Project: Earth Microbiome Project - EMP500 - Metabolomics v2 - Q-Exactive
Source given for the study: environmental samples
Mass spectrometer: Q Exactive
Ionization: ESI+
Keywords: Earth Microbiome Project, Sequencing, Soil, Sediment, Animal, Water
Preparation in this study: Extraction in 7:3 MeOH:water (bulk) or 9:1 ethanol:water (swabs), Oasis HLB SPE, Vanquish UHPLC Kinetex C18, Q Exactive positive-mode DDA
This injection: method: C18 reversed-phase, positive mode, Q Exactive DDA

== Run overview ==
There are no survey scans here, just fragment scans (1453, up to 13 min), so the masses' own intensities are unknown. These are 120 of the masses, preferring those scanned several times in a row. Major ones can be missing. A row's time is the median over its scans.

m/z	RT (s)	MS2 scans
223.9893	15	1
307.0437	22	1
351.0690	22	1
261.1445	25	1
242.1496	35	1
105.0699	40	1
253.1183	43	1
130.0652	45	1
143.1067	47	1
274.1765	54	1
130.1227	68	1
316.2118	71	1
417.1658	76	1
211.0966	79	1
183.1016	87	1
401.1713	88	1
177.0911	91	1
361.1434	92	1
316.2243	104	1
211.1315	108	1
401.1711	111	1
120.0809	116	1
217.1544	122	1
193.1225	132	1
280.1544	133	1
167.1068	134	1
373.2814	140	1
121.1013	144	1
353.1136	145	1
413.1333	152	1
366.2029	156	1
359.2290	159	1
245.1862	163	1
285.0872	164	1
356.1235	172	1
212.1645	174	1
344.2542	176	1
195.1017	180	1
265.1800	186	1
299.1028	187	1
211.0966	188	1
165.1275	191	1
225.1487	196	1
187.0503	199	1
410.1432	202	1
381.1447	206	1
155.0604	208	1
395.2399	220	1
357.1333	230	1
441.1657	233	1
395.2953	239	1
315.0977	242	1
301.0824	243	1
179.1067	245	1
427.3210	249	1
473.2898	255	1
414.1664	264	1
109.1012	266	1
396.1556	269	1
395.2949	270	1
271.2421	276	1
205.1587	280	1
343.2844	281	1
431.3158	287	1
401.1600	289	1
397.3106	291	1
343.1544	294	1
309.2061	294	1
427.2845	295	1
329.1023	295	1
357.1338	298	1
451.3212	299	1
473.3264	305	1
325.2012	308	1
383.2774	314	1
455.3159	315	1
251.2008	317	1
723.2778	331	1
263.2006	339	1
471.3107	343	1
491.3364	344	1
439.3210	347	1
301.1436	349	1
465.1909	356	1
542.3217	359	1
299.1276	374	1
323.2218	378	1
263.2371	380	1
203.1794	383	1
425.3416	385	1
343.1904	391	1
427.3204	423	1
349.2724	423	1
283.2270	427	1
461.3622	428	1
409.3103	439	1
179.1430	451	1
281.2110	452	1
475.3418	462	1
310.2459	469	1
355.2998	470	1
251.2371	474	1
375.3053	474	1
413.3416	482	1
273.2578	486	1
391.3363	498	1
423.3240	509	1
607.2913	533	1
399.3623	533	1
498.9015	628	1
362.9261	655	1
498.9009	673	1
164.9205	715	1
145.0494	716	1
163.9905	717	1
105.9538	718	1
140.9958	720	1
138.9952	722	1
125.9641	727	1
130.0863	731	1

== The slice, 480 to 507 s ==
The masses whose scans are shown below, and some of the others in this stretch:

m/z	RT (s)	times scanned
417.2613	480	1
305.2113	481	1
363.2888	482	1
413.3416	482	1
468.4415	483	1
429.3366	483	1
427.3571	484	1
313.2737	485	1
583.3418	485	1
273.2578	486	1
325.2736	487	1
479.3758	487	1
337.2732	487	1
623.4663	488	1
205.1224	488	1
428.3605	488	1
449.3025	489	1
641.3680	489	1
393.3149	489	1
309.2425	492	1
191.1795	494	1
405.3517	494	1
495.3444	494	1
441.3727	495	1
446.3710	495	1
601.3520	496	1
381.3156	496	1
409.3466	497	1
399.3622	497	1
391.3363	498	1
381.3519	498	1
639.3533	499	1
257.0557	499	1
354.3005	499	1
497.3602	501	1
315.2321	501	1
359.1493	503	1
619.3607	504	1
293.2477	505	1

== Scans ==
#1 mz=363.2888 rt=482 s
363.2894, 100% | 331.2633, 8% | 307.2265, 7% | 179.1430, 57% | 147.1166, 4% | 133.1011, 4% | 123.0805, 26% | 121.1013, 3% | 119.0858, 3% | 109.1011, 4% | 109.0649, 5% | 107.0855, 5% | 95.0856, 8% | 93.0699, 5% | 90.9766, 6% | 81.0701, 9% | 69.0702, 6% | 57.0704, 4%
Tentatively methyl 11-(3,4-dimethyl-5-pentylfuran-2-yl)undec-10-enoate, CCCCCc1oc(C=CCCCCCCCCC(=O)OC)c(C)c1C or a related isomer (C23H38O3, [M+H]+). Estimated probability 0.56. Class: Fatty Acyls.
Assigned peaks: 363.2894: C23H39O3+ precursor | 331.2633: C22H35O2+ (loss of CH4O) | 307.2265: C19H31O3+ (loss of C4H8) | 179.1430: C12H19O+ | 123.0805: C8H11O+ | 119.0858: C9H11+ | 109.1011: C8H13+ | 109.0649: C7H9O+ | 107.0855: C8H11+ | 95.0856: C7H11+ | 93.0699: C7H9+ | 81.0701: C6H9+ | 69.0702: C5H9+ | 57.0704: C4H9+

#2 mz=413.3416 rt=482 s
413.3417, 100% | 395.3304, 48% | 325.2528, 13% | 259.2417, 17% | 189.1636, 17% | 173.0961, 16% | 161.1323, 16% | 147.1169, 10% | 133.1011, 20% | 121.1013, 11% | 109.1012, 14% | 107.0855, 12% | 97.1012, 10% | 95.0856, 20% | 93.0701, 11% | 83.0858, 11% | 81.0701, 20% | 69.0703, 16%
Ion formula C28H45O2+; adduct and structure open. Estimated probability 1.00. Class: Steroids and steroid derivatives.
Assigned peaks: 413.3417: C28H45O2+ precursor | 395.3304: C28H43O+ (loss of H2O) | 325.2528: C23H33O+ (loss of C5H12O) | 259.2417: C19H31+ | 189.1636: C14H21+ | 173.0961: C12H13O+ | 161.1323: C12H17+ | 109.1012: C8H13+ | 107.0855: C8H11+ | 97.1012: C7H13+ | 95.0856: C7H11+ | 93.0701: C7H9+ | 83.0858: C6H11+ | 81.0701: C6H9+ | 69.0703: C5H9+

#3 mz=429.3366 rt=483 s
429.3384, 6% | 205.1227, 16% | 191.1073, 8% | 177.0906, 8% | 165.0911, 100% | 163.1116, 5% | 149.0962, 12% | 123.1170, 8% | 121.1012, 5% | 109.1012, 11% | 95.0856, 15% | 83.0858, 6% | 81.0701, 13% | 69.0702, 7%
Ion formula C28H45O3+; adduct and structure open. Estimated probability 0.98. Class: Prenol lipids.
Assigned peaks: 429.3384: C28H45O3+ precursor | 205.1227: C13H17O2+ | 191.1073: C12H15O2+ | 177.0906: C11H13O2+ | 165.0911: C10H13O2+ | 163.1116: C11H15O+ | 149.0962: C10H13O+ | 123.1170: C9H15+ | 109.1012: C8H13+ | 95.0856: C7H11+ | 83.0858: C6H11+ | 81.0701: C6H9+ | 69.0702: C5H9+

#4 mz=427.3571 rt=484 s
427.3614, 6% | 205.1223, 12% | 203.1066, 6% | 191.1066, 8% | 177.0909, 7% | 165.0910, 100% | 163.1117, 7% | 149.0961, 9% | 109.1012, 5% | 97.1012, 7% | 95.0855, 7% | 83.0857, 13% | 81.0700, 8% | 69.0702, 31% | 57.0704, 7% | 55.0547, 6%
Ion formula C29H47O2+; adduct and structure open. Estimated probability 0.99. Class: Prenol lipids.
Assigned peaks: 427.3614: C29H47O2+ precursor | 205.1223: C13H17O2+ | 203.1066: C13H15O2+ | 191.1066: C12H15O2+ | 177.0909: C11H13O2+ | 165.0910: C10H13O2+ | 163.1117: C11H15O+ | 149.0961: C10H13O+ | 109.1012: C8H13+ | 97.1012: C7H13+ | 95.0855: C7H11+ | 83.0857: C6H11+ | 81.0700: C6H9+ | 69.0702: C5H9+ | 57.0704: C4H9+ | 55.0547: C4H7+

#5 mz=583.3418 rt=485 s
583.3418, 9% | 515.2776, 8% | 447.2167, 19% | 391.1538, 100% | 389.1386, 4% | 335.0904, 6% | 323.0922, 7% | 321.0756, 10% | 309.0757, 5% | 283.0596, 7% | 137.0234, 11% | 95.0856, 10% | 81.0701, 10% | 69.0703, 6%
Best ion formula, uncertain: C38H47O5+. A better scan would help confirm this. Estimated probability 0.78.
Assigned peaks: 583.3418: C38H47O5+ precursor | 447.2167: C28H31O5+ | 391.1538: C24H23O5+ | 389.1386: C24H21O5+ | 323.0922: C19H15O5+ | 321.0756: C19H13O5+ | 309.0757: C18H13O5+ | 283.0596: C16H11O5+ | 137.0234: C7H5O3+ | 95.0856: C7H11+ | 81.0701: C6H9+ | 69.0703: C5H9+

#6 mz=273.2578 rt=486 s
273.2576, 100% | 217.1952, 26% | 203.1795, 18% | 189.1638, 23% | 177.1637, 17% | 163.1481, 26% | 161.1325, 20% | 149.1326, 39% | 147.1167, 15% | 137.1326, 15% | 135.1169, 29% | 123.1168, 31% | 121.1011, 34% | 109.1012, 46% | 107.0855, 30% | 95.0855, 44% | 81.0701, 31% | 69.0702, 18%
Ion formula C20H33+; adduct and structure open. Estimated probability 1.00.
Assigned peaks: 273.2576: C20H33+ precursor | 217.1952: C16H25+ (loss of C4H8) | 203.1795: C15H23+ (loss of C5H10) | 189.1638: C14H21+ (loss of C6H12) | 177.1637: C13H21+ (loss of C7H12) | 163.1481: C12H19+ | 161.1325: C12H17+ | 149.1326: C11H17+ | 137.1326: C10H17+ | 123.1168: C9H15+ | 109.1012: C8H13+ | 107.0855: C8H11+ | 95.0855: C7H11+ | 81.0701: C6H9+ | 69.0702: C5H9+

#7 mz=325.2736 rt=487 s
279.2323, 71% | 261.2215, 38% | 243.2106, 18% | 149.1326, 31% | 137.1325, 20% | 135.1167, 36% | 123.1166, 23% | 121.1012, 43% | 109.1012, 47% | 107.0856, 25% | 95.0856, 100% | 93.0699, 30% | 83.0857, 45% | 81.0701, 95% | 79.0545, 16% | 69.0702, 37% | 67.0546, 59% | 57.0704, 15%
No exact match. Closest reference: 8-hydroxy-8-(3-octyloxiran-2-yl)octanoic acid, CCCCCCCCC1OC1C(O)CCCCCCC(=O)O ([M+H-H2O]+ 297.2424), shifted by +28.0313 (+C2H4). Ion formula C20H37O3+. Suggests C2H4 more (chain two carbons longer, or two methyls). The formula is firmer than the structure.
Assigned peaks: 279.2323: C18H31O2+ (loss of C2H6O) | 261.2215: C18H29O+ | 243.2106: C18H27+ | 149.1326: C11H17+ | 137.1325: C10H17+ | 123.1166: C9H15+ | 109.1012: C8H13+ | 107.0856: C8H11+ | 95.0856: C7H11+ | 93.0699: C7H9+ | 83.0857: C6H11+ | 81.0701: C6H9+ | 79.0545: C6H7+ | 69.0702: C5H9+ | 67.0546: C5H7+ | 57.0704: C4H9+

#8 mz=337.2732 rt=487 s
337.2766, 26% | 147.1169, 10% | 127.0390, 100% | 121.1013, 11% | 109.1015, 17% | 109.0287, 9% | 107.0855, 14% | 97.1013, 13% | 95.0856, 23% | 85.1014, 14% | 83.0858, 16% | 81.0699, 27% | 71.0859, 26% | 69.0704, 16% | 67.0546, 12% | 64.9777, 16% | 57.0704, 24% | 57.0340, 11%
Ion C21H37O3+, likely [M+H]+ of C21H36O3; structure open. Estimated probability 0.77.
Assigned peaks: 337.2766: C21H37O3+ precursor | 127.0390: C6H7O3+ | 109.1015: C8H13+ | 109.0287: C6H5O2+ | 107.0855: C8H11+ | 97.1013: C7H13+ | 95.0856: C7H11+ | 85.1014: C6H13+ | 83.0858: C6H11+ | 81.0699: C6H9+ | 71.0859: C5H11+ | 69.0704: C5H9+ | 67.0546: C5H7+ | 57.0704: C4H9+ | 57.0340: C3H5O+

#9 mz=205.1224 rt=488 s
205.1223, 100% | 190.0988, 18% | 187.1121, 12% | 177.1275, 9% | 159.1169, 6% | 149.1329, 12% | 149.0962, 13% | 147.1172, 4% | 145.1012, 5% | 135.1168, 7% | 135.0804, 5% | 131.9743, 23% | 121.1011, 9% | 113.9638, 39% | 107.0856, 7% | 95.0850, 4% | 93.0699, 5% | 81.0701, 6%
Ion C13H17O2+, likely [M+H]+ of C13H16O2; structure open. A better scan would help confirm this. Estimated probability 0.91.
Assigned peaks: 205.1223: C13H17O2+ precursor | 190.0988: C12H14O2+• | 187.1121: C13H15O+ (loss of H2O) | 177.1275: C12H17O+ (loss of CO) | 159.1169: C12H15+ (loss of CH2O2) | 149.1329: C11H17+ (loss of C2O2) | 149.0962: C10H13O+ (loss of C3H4O) | 135.0804: C9H11O+ (loss of C4H6O) | 107.0856: C8H11+ (loss of C5H6O2) | 95.0850: C7H11+ | 93.0699: C7H9+ | 81.0701: C6H9+
Candidates for C13H16O2 [M+H]+, with the chance of each: 0.39 2,5,7,8-tetramethyl-2H-chromen-6-ol, Cc1c(C)c2c(c(C)c1O)C=CC(C)O2 | 0.03 2,2,3,5,6-pentamethyl-1-benzofuran-4-one, CC1=C(C)C(=O)C2=C(C)C(C)(C)OC2=C1 | 0.58 something else

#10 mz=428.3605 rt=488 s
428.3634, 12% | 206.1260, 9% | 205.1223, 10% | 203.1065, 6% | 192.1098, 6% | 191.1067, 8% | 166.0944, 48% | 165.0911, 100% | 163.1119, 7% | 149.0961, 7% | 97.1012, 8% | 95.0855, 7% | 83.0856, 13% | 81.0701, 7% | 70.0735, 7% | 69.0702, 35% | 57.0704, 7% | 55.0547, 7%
Best ion formula, uncertain: C29H47O2+. What was isolated is the M+1 isotope of that ion. Estimated probability 0.72.

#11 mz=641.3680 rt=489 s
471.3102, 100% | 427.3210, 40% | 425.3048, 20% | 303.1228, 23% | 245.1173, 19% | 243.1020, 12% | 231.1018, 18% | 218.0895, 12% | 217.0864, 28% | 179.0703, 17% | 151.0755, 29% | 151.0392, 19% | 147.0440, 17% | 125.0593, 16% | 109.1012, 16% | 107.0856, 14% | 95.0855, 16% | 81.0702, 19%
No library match. Formula candidates: C37H53O9+ 0.69. Top candidate: [M+H]+ of C37H52O9. Under C37H53O9+: assigned ions: 471.3102 C29H43O5+, 427.3210 C28H43O3+, 425.3048 C28H41O3+, 303.1228 C17H19O5+, 245.1173 C15H17O3+, 243.1020 C15H15O3+, 231.1018 C14H15O3+, 217.0864 C13H13O3+, 179.0703 C10H11O3+, 151.0755 C9H11O2+, 151.0392 C8H7O3+, 147.0440 C9H7O2+, 125.0593 C7H9O2+, 109.1012 C8H13+, 107.0856 C8H11+, 95.0855 C7H11+, 81.0702 C6H9+.

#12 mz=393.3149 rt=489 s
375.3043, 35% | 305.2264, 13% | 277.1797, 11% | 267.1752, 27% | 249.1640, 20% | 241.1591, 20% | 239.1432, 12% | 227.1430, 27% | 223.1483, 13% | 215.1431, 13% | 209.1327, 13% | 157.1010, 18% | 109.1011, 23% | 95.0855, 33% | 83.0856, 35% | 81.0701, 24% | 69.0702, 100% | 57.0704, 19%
Ion formula C28H41O+; adduct and structure open. Estimated probability 0.97.
Assigned peaks: 375.3043: C28H39+ (loss of H2O) | 305.2264: C23H29+ (loss of C5H12O) | 267.1752: C19H23O+ | 249.1640: C19H21+ | 241.1591: C17H21O+ | 239.1432: C17H19O+ | 227.1430: C16H19O+ | 223.1483: C17H19+ | 215.1431: C15H19O+ | 209.1327: C16H17+ | 157.1010: C12H13+ | 109.1011: C8H13+ | 95.0855: C7H11+ | 83.0856: C6H11+ | 81.0701: C6H9+ | 69.0702: C5H9+ | 57.0704: C4H9+

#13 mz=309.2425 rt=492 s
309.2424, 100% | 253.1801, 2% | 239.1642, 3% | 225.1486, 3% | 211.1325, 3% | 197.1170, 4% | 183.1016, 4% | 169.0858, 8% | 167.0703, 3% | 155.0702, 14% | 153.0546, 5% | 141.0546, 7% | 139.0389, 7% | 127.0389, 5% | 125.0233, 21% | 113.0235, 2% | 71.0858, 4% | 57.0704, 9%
Ion C19H33O3+, likely [M+H]+ of C19H32O3; structure open. Estimated probability 0.98. Class: Pyrans.
Assigned peaks: 309.2424: C19H33O3+ precursor | 253.1801: C15H25O3+ (loss of C4H8) | 239.1642: C14H23O3+ (loss of C5H10) | 225.1486: C13H21O3+ (loss of C6H12) | 211.1325: C12H19O3+ (loss of C7H14) | 197.1170: C11H17O3+ | 183.1016: C10H15O3+ | 169.0858: C9H13O3+ | 167.0703: C9H11O3+ | 155.0702: C8H11O3+ | 153.0546: C8H9O3+ | 141.0546: C7H9O3+ | 139.0389: C7H7O3+ | 127.0389: C6H7O3+ | 125.0233: C6H5O3+ | 113.0235: C5H5O3+ | 71.0858: C5H11+ | 57.0704: C4H9+
Candidates for C19H32O3 [M+H]+, with the chance of each: 0.07 CC(C)CCCCCCCCCCCc1c(O)ccoc1=O (in silico) | 0.05 CCCCCCCCCCCCCCc1c(O)ccoc1=O (in silico) | 0.88 something else

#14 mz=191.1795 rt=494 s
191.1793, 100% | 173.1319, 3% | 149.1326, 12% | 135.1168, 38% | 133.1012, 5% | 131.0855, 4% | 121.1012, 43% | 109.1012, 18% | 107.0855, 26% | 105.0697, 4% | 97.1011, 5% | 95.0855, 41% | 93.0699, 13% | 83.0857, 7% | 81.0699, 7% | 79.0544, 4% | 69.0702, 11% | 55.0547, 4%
Ion formula C14H23+; adduct and structure open. Estimated probability 1.00.
Assigned peaks: 191.1793: C14H23+ precursor | 149.1326: C11H17+ (loss of C3H6) | 109.1012: C8H13+ (loss of C6H10) | 107.0855: C8H11+ (loss of C6H12) | 105.0697: C8H9+ (loss of C6H14) | 97.1011: C7H13+ (loss of C7H10) | 95.0855: C7H11+ (loss of C7H12) | 93.0699: C7H9+ (loss of C7H14) | 83.0857: C6H11+ | 81.0699: C6H9+ | 79.0544: C6H7+ | 69.0702: C5H9+ | 55.0547: C4H7+

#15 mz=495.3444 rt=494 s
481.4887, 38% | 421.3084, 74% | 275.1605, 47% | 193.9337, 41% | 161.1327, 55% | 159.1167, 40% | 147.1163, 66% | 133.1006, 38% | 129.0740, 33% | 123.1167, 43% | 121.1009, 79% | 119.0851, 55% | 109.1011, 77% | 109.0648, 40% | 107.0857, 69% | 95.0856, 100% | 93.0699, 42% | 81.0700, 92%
Best ion formula, uncertain: C30H48NaO4+. Estimated probability 0.80.
Assigned peaks: 421.3084: C27H42NaO2+ (loss of C3H6O2) | 161.1327: C12H17+ | 159.1167: C12H15+ | 123.1167: C9H15+ | 119.0851: C9H11+ | 109.1011: C8H13+ | 109.0648: C7H9O+ | 107.0857: C8H11+ | 95.0856: C7H11+ | 93.0699: C7H9+ | 81.0700: C6H9+

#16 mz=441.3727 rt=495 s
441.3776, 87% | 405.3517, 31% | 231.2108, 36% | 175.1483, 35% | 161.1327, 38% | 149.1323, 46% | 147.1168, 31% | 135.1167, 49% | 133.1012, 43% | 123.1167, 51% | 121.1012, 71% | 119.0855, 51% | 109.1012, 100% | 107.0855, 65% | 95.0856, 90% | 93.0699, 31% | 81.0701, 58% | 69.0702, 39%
Level 2: 22-Hydoxy-2-hopen-1-one | C30H48O2 | [M+H]+ | CC(C)(O)C1CCC2(C)C1CCC1(C)C2CCC2C3(C)C(=O)C=CC(C)(C)C3CCC21C.
Assigned peaks: 441.3776: C30H49O2+ precursor | 405.3517: C30H45+ (loss of 2 H2O) | 231.2108: C17H27+ | 175.1483: C13H19+ | 161.1327: C12H17+ | 149.1323: C11H17+ | 123.1167: C9H15+ | 119.0855: C9H11+ | 109.1012: C8H13+ | 107.0855: C8H11+ | 95.0856: C7H11+ | 93.0699: C7H9+ | 81.0701: C6H9+ | 69.0702: C5H9+

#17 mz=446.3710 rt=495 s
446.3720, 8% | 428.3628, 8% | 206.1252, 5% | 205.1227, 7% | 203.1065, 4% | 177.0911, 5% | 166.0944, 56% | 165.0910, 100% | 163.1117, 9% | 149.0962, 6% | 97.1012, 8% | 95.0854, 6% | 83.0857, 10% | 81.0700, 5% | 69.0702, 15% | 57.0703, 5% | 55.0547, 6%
Ion formula C29H49O3+; adduct and structure open. Estimated probability 0.97. Class: Prenol lipids. What was isolated is the M+1 isotope of that ion.

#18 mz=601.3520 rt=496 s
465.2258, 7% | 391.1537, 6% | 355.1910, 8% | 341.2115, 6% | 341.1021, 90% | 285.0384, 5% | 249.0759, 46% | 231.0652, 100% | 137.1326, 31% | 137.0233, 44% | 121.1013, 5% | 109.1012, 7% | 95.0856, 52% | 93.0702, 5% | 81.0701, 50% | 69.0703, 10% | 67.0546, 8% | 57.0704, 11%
Ion C38H49O6+, likely [M+H]+ of C38H48O6; structure open. Estimated probability 0.94.
Assigned peaks: 391.1537: C24H23O5+ | 355.1910: C22H27O4+ | 341.2115: C22H29O3+ | 341.1021: C19H17O6+ | 249.0759: C13H13O5+ | 231.0652: C13H11O4+ | 137.1326: C10H17+ | 137.0233: C7H5O3+ | 109.1012: C8H13+ | 95.0856: C7H11+ | 93.0702: C7H9+ | 81.0701: C6H9+ | 69.0703: C5H9+ | 67.0546: C5H7+ | 57.0704: C4H9+

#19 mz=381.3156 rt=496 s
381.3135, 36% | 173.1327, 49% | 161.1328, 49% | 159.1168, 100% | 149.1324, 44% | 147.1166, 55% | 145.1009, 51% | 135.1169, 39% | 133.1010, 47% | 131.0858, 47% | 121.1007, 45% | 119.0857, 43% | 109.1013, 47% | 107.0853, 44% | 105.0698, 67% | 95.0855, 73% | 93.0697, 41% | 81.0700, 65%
Best ion formula, uncertain: C27H41O+. Estimated probability 0.76.
Assigned peaks: 381.3135: C27H41O+ precursor | 173.1327: C13H17+ | 161.1328: C12H17+ | 159.1168: C12H15+ | 149.1324: C11H17+ | 131.0858: C10H11+ | 119.0857: C9H11+ | 109.1013: C8H13+ | 107.0853: C8H11+ | 105.0698: C8H9+ | 95.0855: C7H11+ | 93.0697: C7H9+ | 81.0700: C6H9+

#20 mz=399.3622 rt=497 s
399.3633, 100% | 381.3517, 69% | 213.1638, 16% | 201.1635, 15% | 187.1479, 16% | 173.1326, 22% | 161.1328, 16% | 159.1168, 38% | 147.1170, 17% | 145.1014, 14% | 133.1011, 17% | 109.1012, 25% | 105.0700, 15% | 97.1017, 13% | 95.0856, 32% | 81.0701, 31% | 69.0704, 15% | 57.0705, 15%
Ion formula C28H47O+; adduct and structure open. Estimated probability 1.00. Class: Steroids and steroid derivatives.
Assigned peaks: 399.3633: C28H47O+ precursor | 381.3517: C28H45+ (loss of H2O) | 213.1638: C16H21+ | 201.1635: C15H21+ | 187.1479: C14H19+ | 173.1326: C13H17+ | 161.1328: C12H17+ | 159.1168: C12H15+ | 109.1012: C8H13+ | 105.0700: C8H9+ | 97.1017: C7H13+ | 95.0856: C7H11+ | 81.0701: C6H9+ | 69.0704: C5H9+ | 57.0705: C4H9+

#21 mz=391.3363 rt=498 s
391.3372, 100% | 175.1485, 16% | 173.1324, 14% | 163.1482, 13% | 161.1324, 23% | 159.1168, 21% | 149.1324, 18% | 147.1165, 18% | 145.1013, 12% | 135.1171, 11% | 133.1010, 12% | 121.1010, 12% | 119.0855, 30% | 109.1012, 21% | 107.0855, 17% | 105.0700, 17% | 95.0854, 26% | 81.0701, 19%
Best ion formula, uncertain: C29H43+. Estimated probability 0.74.
Assigned peaks: 391.3372: C29H43+ precursor | 175.1485: C13H19+ | 173.1324: C13H17+ | 163.1482: C12H19+ | 161.1324: C12H17+ | 159.1168: C12H15+ | 149.1324: C11H17+ | 119.0855: C9H11+ | 109.1012: C8H13+ | 107.0855: C8H11+ | 105.0700: C8H9+ | 95.0854: C7H11+ | 81.0701: C6H9+

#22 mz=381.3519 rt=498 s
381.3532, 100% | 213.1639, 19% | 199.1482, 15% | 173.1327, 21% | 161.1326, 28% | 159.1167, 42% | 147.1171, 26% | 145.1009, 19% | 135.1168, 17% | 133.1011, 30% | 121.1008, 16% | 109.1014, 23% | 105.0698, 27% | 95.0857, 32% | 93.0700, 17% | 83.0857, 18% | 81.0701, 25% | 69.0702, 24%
Ion formula C28H45+; adduct and structure open. Estimated probability 0.97. Class: Steroids and steroid derivatives.
Assigned peaks: 381.3532: C28H45+ precursor | 213.1639: C16H21+ | 199.1482: C15H19+ | 173.1327: C13H17+ | 161.1326: C12H17+ | 159.1167: C12H15+ | 109.1014: C8H13+ | 105.0698: C8H9+ | 95.0857: C7H11+ | 93.0700: C7H9+ | 83.0857: C6H11+ | 81.0701: C6H9+ | 69.0702: C5H9+

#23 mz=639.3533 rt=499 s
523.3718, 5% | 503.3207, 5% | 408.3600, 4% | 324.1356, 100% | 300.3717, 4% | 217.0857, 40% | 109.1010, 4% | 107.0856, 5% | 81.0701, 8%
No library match. Formula: undetermined. Fragments with one fitting formula: 107.0856 C8H11+, 81.0701 C6H9+.

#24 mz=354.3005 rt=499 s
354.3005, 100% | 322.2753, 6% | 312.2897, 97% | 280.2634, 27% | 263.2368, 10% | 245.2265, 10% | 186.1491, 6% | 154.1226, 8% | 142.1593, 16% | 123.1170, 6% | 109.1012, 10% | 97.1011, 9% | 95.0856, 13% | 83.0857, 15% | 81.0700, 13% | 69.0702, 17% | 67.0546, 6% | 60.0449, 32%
Ion formula C21H40NO3+; adduct and structure open. Estimated probability 1.00. Class: Fatty Acyls.
Assigned peaks: 354.3005: C21H40NO3+ precursor | 312.2897: C19H38NO2+ (loss of C2H2O) | 280.2634: C18H34NO+ (loss of C3H6O2) | 263.2368: C18H31O+ (loss of C3H9NO2) | 245.2265: C18H29+ | 186.1491: C10H20NO2+ | 154.1226: C9H16NO+ | 142.1593: C9H20N+ | 123.1170: C9H15+ | 109.1012: C8H13+ | 97.1011: C7H13+ | 95.0856: C7H11+ | 83.0857: C6H11+ | 81.0700: C6H9+ | 69.0702: C5H9+ | 67.0546: C5H7+ | 60.0449: C2H6NO+

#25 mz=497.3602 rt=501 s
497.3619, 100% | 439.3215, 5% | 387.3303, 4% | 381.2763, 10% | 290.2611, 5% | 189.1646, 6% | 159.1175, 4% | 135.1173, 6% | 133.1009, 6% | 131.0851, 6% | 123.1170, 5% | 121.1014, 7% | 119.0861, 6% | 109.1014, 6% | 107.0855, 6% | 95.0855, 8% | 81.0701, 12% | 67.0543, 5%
Best ion formula, uncertain: C30H50NaO4+. Estimated probability 0.65.
Assigned peaks: 497.3619: C30H50NaO4+ precursor | 381.2763: C24H38NaO2+ | 290.2611: C20H34O+• | 189.1646: C14H21+ | 159.1175: C12H15+ | 131.0851: C10H11+ | 123.1170: C9H15+ | 119.0861: C9H11+ | 109.1014: C8H13+ | 107.0855: C8H11+ | 95.0855: C7H11+ | 81.0701: C6H9+ | 67.0543: C5H7+

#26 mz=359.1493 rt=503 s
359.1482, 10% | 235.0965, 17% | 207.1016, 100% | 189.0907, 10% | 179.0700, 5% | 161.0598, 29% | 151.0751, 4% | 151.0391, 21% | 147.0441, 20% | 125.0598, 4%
Tentatively COc1cc(C(=O)C(C)C(C)C(=O)c2ccc(O)c(OC)c2)ccc1O or a related isomer (C20H22O6, [M+H]+). Estimated probability 0.51.
Assigned peaks: 359.1482: C20H23O6+ precursor | 235.0965: C13H15O4+ | 207.1016: C12H15O3+ | 189.0907: C12H13O2+ | 179.0700: C10H11O3+ | 161.0598: C10H9O2+ | 151.0751: C9H11O2+ | 151.0391: C8H7O3+ | 147.0441: C9H7O2+ | 125.0598: C7H9O2+
Candidates for C20H22O6 [M+H]+, with the chance of each: 0.31 COc1cc(C(=O)C(C)C(C)C(=O)c2ccc(O)c(OC)c2)ccc1O | 0.03 COc1cc(C(=O)C2COC(c3ccc(O)c(OC)c3)C2C)ccc1O | 0.66 something else

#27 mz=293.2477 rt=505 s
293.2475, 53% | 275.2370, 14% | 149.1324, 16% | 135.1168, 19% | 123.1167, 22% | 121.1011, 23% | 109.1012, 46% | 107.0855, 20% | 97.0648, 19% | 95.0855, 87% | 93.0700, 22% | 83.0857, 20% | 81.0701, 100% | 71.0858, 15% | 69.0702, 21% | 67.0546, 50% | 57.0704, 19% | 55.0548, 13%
A weak lead: FA 18:3 methyl ester, C19H32O2, [M+H]+. Estimated probability 0.58.
Assigned peaks: 293.2475: C19H33O2+ precursor | 275.2370: C19H31O+ (loss of H2O) | 149.1324: C11H17+ | 123.1167: C9H15+ | 109.1012: C8H13+ | 107.0855: C8H11+ | 97.0648: C6H9O+ | 95.0855: C7H11+ | 93.0700: C7H9+ | 83.0857: C6H11+ | 81.0701: C6H9+ | 71.0858: C5H11+ | 69.0702: C5H9+ | 67.0546: C5H7+ | 57.0704: C4H9+ | 55.0548: C4H7+

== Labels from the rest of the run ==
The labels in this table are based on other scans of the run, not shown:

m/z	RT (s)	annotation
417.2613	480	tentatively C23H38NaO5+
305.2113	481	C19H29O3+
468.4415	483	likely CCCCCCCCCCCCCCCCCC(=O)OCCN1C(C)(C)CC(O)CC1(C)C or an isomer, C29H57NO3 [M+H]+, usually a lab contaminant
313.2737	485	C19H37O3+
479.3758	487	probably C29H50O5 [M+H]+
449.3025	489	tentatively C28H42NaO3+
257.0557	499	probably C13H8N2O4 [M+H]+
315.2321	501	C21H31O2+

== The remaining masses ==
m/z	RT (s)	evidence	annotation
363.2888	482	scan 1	tentatively methyl 11-(3,4-dimethyl-5-pentylfuran-2-yl)undec-10-enoate or an isomer, C23H38O3 [M+H]+
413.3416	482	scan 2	C28H45O2+
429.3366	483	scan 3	C28H45O3+
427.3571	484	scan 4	C29H47O2+
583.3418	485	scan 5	tentatively C38H47O5+
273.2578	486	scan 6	C20H33+
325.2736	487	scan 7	C20H37O3+
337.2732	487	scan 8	probably C21H36O3 [M+H]+
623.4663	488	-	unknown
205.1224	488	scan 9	probably C13H16O2 [M+H]+
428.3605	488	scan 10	perhaps an isotope peak of C29H47O2+
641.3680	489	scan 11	unknown
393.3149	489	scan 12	C28H41O+
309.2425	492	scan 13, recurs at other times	probably C19H32O3 [M+H]+ (perhaps background, or a peak's tail)
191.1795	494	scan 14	C14H23+
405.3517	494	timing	probably [M+H-2H2O]+ of the molecule that gives 441.3727 (putatively 22-Hydoxy-2-hopen-1-one)
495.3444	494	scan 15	tentatively C30H48NaO4+
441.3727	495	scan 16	putatively 22-Hydoxy-2-hopen-1-one, C30H48O2 [M+H]+
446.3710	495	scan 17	perhaps an isotope peak of C29H49O3+
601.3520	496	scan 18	probably C38H48O6 [M+H]+
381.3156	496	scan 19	tentatively C27H41O+
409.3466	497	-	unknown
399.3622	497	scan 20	C28H47O+
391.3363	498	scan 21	tentatively C29H43+
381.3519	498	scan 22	C28H45+
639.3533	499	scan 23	unknown
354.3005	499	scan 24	C21H40NO3+
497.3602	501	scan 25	tentatively C30H50NaO4+
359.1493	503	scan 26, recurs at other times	tentatively COc1cc(C(=O)C(C)C(C)C(=O)c2ccc(O)c(OC)c2)ccc1O or an isomer, C20H22O6 [M+H]+ (perhaps background, or a peak's tail)
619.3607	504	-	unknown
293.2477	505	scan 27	tentatively FA 18:3 methyl ester, C19H32O2 [M+H]+

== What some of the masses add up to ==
- At 495 s, 2 masses probably come from one molecule, putatively 22-Hydoxy-2-hopen-1-one (C30H48O2): 441.3727 [M+H]+ and 405.3517 [M+H-2H2O]+.